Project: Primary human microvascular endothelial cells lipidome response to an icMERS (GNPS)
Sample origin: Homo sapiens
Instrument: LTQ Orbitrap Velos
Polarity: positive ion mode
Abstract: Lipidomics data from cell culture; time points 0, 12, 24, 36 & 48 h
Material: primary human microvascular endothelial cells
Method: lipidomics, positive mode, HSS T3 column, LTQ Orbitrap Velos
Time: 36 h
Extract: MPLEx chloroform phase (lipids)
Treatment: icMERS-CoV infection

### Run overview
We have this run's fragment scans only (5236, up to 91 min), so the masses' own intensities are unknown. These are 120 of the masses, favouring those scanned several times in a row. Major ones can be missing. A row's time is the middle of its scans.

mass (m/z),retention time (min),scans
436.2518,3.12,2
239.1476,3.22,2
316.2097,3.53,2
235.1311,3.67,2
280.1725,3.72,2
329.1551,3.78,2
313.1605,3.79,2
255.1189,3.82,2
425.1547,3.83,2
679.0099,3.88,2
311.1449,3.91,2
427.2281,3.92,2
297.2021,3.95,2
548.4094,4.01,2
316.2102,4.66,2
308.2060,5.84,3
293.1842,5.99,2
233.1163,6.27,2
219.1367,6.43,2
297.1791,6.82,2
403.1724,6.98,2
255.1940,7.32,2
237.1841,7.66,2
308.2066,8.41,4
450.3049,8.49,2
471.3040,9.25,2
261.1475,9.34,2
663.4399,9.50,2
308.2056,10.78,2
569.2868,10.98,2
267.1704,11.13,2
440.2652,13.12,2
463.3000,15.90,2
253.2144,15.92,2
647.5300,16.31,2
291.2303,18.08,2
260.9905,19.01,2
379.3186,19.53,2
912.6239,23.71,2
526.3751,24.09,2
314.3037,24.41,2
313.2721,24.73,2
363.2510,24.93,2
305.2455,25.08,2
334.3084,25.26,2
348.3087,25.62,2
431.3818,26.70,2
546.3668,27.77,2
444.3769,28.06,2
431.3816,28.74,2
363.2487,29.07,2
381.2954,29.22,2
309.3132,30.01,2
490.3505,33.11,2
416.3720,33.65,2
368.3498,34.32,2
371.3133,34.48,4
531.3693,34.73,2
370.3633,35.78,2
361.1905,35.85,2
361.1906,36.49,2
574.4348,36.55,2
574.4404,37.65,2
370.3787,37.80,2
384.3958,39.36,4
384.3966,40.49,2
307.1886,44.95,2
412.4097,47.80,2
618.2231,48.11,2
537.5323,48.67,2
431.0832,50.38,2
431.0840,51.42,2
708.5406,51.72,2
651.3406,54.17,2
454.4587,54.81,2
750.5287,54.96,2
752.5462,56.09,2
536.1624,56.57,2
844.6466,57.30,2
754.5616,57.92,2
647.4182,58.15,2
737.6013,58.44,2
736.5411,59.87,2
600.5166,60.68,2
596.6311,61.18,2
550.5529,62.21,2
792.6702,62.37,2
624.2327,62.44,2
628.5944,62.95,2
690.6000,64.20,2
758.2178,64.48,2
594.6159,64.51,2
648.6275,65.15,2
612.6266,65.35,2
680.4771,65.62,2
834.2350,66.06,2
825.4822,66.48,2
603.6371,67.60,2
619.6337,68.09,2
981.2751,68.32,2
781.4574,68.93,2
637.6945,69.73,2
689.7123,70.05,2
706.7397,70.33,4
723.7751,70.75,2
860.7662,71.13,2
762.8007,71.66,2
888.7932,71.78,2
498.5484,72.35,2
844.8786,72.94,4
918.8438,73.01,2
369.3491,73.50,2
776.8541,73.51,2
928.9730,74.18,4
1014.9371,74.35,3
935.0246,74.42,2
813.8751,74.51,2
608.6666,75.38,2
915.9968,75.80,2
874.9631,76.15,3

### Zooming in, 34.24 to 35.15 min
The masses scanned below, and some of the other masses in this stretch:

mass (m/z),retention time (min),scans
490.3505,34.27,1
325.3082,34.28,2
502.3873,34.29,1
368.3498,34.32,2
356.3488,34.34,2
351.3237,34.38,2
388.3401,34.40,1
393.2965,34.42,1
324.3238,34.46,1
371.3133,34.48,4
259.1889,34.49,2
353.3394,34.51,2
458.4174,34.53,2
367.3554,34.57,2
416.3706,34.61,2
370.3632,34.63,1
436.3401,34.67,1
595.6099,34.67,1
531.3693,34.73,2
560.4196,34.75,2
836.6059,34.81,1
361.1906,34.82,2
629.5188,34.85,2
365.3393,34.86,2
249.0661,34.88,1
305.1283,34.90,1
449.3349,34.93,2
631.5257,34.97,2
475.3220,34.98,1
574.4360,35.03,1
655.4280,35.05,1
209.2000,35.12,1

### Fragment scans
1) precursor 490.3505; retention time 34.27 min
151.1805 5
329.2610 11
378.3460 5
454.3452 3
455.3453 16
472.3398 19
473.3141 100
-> Tentative composition C29H48NO5+. This scan alone may not settle the call.

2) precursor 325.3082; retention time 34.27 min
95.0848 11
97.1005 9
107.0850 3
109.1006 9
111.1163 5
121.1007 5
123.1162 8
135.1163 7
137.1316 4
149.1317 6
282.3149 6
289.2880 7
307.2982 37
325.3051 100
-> Ion C21H41O2+, likely [M+H]+ of C21H40O2; structure open. Confidence 0.94.
Fragment ions:
- 95.0848 C7H11+
- 97.1005 C7H13+
- 107.0850 C8H11+
- 109.1006 C8H13+
- 111.1163 C8H15+
- 121.1007 C9H13+
- 123.1162 C9H15+
- 135.1163 C10H15+
- 137.1316 C10H17+
- 149.1317 C11H17+
- 289.2880 C21H37+
- 307.2982 C21H39O+
- 325.3051 C21H41O2+ precursor

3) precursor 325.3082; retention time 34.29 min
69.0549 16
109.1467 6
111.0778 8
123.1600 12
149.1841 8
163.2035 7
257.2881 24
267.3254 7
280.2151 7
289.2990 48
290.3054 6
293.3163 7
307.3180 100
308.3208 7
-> The ion is C21H41O2+. This scan alone may not settle the call.

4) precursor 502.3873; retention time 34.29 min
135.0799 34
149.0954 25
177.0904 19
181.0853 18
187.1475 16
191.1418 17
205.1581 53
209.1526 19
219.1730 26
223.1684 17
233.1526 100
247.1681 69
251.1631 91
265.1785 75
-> Candidate ion formulas, none certain: C31H52NO4+ 0.81. Under C31H52NO4+: peaks explained: 265.1785 C16H25O3+, 251.1631 C15H23O3+, 247.1681 C16H23O2+, 233.1526 C15H21O2+, 223.1684 C14H23O2+, 219.1730 C15H23O+, 209.1526 C13H21O2+, 205.1581 C14H21O+, 191.1418 C13H19O+, 187.1475 C14H19+, 181.0853 C10H13O3+, 177.0904 C11H13O2+, 149.0954 C10H13O+, 135.0799 C9H11O+.

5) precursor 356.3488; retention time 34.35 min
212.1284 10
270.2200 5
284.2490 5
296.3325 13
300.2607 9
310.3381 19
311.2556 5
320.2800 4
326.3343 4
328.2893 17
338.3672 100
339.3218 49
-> Tentative composition C22H46NO2+. This scan alone may not settle the call.

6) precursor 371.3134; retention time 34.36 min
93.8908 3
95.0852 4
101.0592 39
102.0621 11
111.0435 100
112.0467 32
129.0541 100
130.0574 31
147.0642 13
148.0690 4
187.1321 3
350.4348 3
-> Ion C22H43O4+, likely [M+H]+ of C22H42O4; structure open. Confidence 0.99.
Fragment ions:
- 101.0592 C5H9O2+
- 111.0435 C6H7O2+
- 129.0541 C6H9O3+
- 147.0642 C6H11O4+

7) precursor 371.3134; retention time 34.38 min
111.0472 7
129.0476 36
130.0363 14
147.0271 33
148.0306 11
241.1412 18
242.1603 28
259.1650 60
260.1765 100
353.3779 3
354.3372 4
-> The ion is C22H43O4+. This scan alone may not settle the call. Some main peaks are unassigned, so the spectrum may be mixed.

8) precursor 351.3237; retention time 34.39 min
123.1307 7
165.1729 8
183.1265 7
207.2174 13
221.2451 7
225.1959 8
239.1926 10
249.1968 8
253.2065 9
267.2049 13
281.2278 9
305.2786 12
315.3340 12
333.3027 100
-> The ion is C23H43O2+. This scan alone may not settle the call. Some main peaks are unassigned, so the spectrum may be mixed.

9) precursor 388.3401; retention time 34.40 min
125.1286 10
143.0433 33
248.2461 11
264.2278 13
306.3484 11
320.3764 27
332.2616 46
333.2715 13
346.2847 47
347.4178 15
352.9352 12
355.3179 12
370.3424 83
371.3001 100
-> Tentative composition C22H46NO4+.

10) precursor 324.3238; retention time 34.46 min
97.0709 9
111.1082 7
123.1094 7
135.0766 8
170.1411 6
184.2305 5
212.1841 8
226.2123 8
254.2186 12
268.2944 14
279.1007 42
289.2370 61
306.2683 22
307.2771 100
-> Tentative composition C21H42NO+. This scan alone may not settle the call.

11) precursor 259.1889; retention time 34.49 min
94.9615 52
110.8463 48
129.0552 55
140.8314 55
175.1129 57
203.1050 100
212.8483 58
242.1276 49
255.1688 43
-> Tentative composition C14H27O4+. This scan alone may not settle the call.

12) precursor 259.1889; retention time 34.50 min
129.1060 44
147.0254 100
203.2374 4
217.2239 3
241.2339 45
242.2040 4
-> Tentative composition C14H27O4+. This scan alone may not settle the call. Some main peaks are unassigned, so the spectrum may be mixed.

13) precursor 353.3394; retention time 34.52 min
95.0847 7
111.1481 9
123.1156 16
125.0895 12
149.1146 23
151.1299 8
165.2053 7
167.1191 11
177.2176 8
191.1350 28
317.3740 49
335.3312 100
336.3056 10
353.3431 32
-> Tentatively the lipid FA 23:1 (C23H44O2, [M+H]+).

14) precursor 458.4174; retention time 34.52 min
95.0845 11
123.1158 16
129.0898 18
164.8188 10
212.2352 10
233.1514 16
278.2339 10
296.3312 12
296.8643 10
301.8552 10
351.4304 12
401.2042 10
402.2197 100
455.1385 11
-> By mass alone: 123.1158 C9H15+, 95.0845 C7H11+.

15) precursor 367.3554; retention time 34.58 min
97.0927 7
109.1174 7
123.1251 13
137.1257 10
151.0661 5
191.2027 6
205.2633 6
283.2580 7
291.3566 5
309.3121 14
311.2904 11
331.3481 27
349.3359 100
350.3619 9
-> The ion is C24H47O2+. This scan alone may not settle the call. Some main peaks are unassigned, so the spectrum may be mixed.

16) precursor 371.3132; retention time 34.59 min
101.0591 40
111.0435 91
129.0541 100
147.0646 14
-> Ion C22H43O4+, likely [M+H]+ of C22H42O4; structure open. Confidence 1.00.
Fragment ions:
- 101.0591 C5H9O2+
- 111.0435 C6H7O2+
- 129.0541 C6H9O3+
- 147.0646 C6H11O4+

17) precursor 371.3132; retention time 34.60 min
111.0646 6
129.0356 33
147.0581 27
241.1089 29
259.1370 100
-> The ion is C22H43O4+. This scan alone may not settle the call. Some main peaks are unassigned, so the spectrum may be mixed.

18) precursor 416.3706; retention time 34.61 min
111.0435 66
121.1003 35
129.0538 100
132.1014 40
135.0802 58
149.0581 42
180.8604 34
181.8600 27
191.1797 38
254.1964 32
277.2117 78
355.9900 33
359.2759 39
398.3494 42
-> Tentative composition C24H50NO4+.

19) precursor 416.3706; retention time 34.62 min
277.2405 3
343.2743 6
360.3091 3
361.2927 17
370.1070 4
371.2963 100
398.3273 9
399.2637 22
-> Tentative composition C24H50NO4+. This scan alone may not settle the call. Some main peaks are unassigned, so the spectrum may be mixed.

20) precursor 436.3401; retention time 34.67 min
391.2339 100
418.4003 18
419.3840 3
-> Tentative composition C26H46NO4+. This scan alone may not settle the call. Some main peaks are unassigned, so the spectrum may be mixed.

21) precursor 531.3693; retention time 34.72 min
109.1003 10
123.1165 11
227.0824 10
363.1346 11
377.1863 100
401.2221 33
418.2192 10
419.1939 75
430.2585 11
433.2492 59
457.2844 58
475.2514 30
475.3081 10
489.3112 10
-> Losses from the precursor: C4H8 to 475.3081. By mass alone: 123.1165 C9H15+, 109.1003 C8H13+.

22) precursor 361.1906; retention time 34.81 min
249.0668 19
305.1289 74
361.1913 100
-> Tentative composition C21H30O3P+. Confidence 0.63.
Fragment ions:
- 249.0668 C13H14O3P+
- 305.1289 C17H22O3P+
- 361.1913 C21H30O3P+ precursor
Possible structures for C21H29O3P [M+H]+ (probability):
- 0.13 CC(C)(C)c1ccc(OP(C)(=O)Oc2ccc(C(C)(C)C)cc2)cc1
- 0.03 CC(C)(C)c1ccccc1OP(C)(=O)Oc1ccccc1C(C)(C)C (in silico)
- 0.84 not listed

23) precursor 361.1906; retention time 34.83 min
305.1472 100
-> Tentative composition C21H30O3P+. This scan alone may not settle the call.

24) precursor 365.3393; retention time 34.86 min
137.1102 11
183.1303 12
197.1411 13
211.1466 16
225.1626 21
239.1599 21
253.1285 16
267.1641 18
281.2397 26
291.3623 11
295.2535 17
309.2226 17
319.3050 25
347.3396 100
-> The ion is C24H45O2+. This scan alone may not settle the call. Some main peaks are unassigned, so the spectrum may be mixed.

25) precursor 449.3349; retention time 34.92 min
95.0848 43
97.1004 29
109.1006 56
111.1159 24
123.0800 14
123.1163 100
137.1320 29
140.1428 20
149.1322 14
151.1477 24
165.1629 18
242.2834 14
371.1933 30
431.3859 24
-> Candidate ion formulas, none certain: C26H45N2O4+ 0.58. The first would be C26H44N2O4 as [M+H]+. Under C26H45N2O4+: fragment formulas: 242.2834 C16H36N+, 165.1629 C12H21+, 151.1477 C11H19+, 149.1322 C11H17+, 140.1428 C9H18N+, 137.1320 C10H17+, 123.1163 C9H15+, 123.0800 C8H11O+, 111.1159 C8H15+, 109.1006 C8H13+, 97.1004 C7H13+, 95.0848 C7H11+.

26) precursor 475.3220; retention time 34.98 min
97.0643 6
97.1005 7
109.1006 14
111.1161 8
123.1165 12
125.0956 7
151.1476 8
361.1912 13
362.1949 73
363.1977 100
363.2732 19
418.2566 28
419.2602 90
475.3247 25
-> Losses from the precursor: C4H8 to 419.2602. By mass alone: 151.1476 C11H19+, 125.0956 C8H13O+, 123.1165 C9H15+, 111.1161 C8H15+, 109.1006 C8H13+, 97.1005 C7H13+.

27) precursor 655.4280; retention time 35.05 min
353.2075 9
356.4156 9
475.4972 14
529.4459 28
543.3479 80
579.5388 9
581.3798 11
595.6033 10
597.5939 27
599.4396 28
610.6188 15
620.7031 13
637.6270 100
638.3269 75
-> Tentative composition C38H59N2O7+. Another ion of the same compound would help confirm this.

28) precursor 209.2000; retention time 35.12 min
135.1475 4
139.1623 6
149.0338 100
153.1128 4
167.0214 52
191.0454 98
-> The ion is C13H25N2+. This scan alone may not settle the call. Some main peaks are unassigned, so the spectrum may be mixed.

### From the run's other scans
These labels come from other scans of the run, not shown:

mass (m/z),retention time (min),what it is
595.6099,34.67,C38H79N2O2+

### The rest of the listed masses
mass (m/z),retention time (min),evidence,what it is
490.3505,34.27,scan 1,tentatively C29H48NO5+
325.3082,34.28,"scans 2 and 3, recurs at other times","probably C21H40O2 [M+H]+ (perhaps background, or a peak's tail)"
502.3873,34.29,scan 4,no label
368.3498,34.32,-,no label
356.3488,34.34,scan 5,tentatively C22H46NO2+
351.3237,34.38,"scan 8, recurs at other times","probably C23H43O2+ (the spectrum may be mixed) (perhaps background, or a peak's tail)"
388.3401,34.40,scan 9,tentatively C22H46NO4+
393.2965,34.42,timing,probably [M+Na]+ of the molecule that gives 371.3133 (C22H42O4)
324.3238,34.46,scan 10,tentatively C21H42NO+
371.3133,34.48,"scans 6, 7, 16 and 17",probably C22H42O4 [M+H]+
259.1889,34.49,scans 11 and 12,tentatively C14H27O4+
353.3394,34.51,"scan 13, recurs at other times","tentatively FA 23:1, C23H44O2 [M+H]+ (perhaps background, or a peak's tail)"
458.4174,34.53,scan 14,no label
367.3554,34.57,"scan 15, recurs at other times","probably C24H47O2+ (the spectrum may be mixed) (perhaps background, or a peak's tail)"
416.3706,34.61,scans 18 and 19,tentatively C24H50NO4+
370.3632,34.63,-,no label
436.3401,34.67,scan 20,tentatively C26H46NO4+ (the spectrum may be mixed)
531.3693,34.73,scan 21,no label
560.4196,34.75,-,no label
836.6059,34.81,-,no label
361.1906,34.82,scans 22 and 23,tentatively C21H30O3P+
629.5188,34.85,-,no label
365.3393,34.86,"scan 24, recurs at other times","probably C24H45O2+ (the spectrum may be mixed) (perhaps background, or a peak's tail)"
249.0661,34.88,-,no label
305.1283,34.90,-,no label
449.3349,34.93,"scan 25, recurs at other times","no label (perhaps background, or a peak's tail)"
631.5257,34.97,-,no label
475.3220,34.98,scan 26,no label
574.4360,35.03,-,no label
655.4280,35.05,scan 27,tentatively C38H59N2O7+
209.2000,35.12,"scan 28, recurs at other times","probably C13H25N2+ (the spectrum may be mixed) (perhaps background, or a peak's tail)"

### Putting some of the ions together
- At 34.48 min, 2 masses probably come from one molecule, C22H42O4: 371.3133 [M+H]+ and 393.2965 [M+Na]+.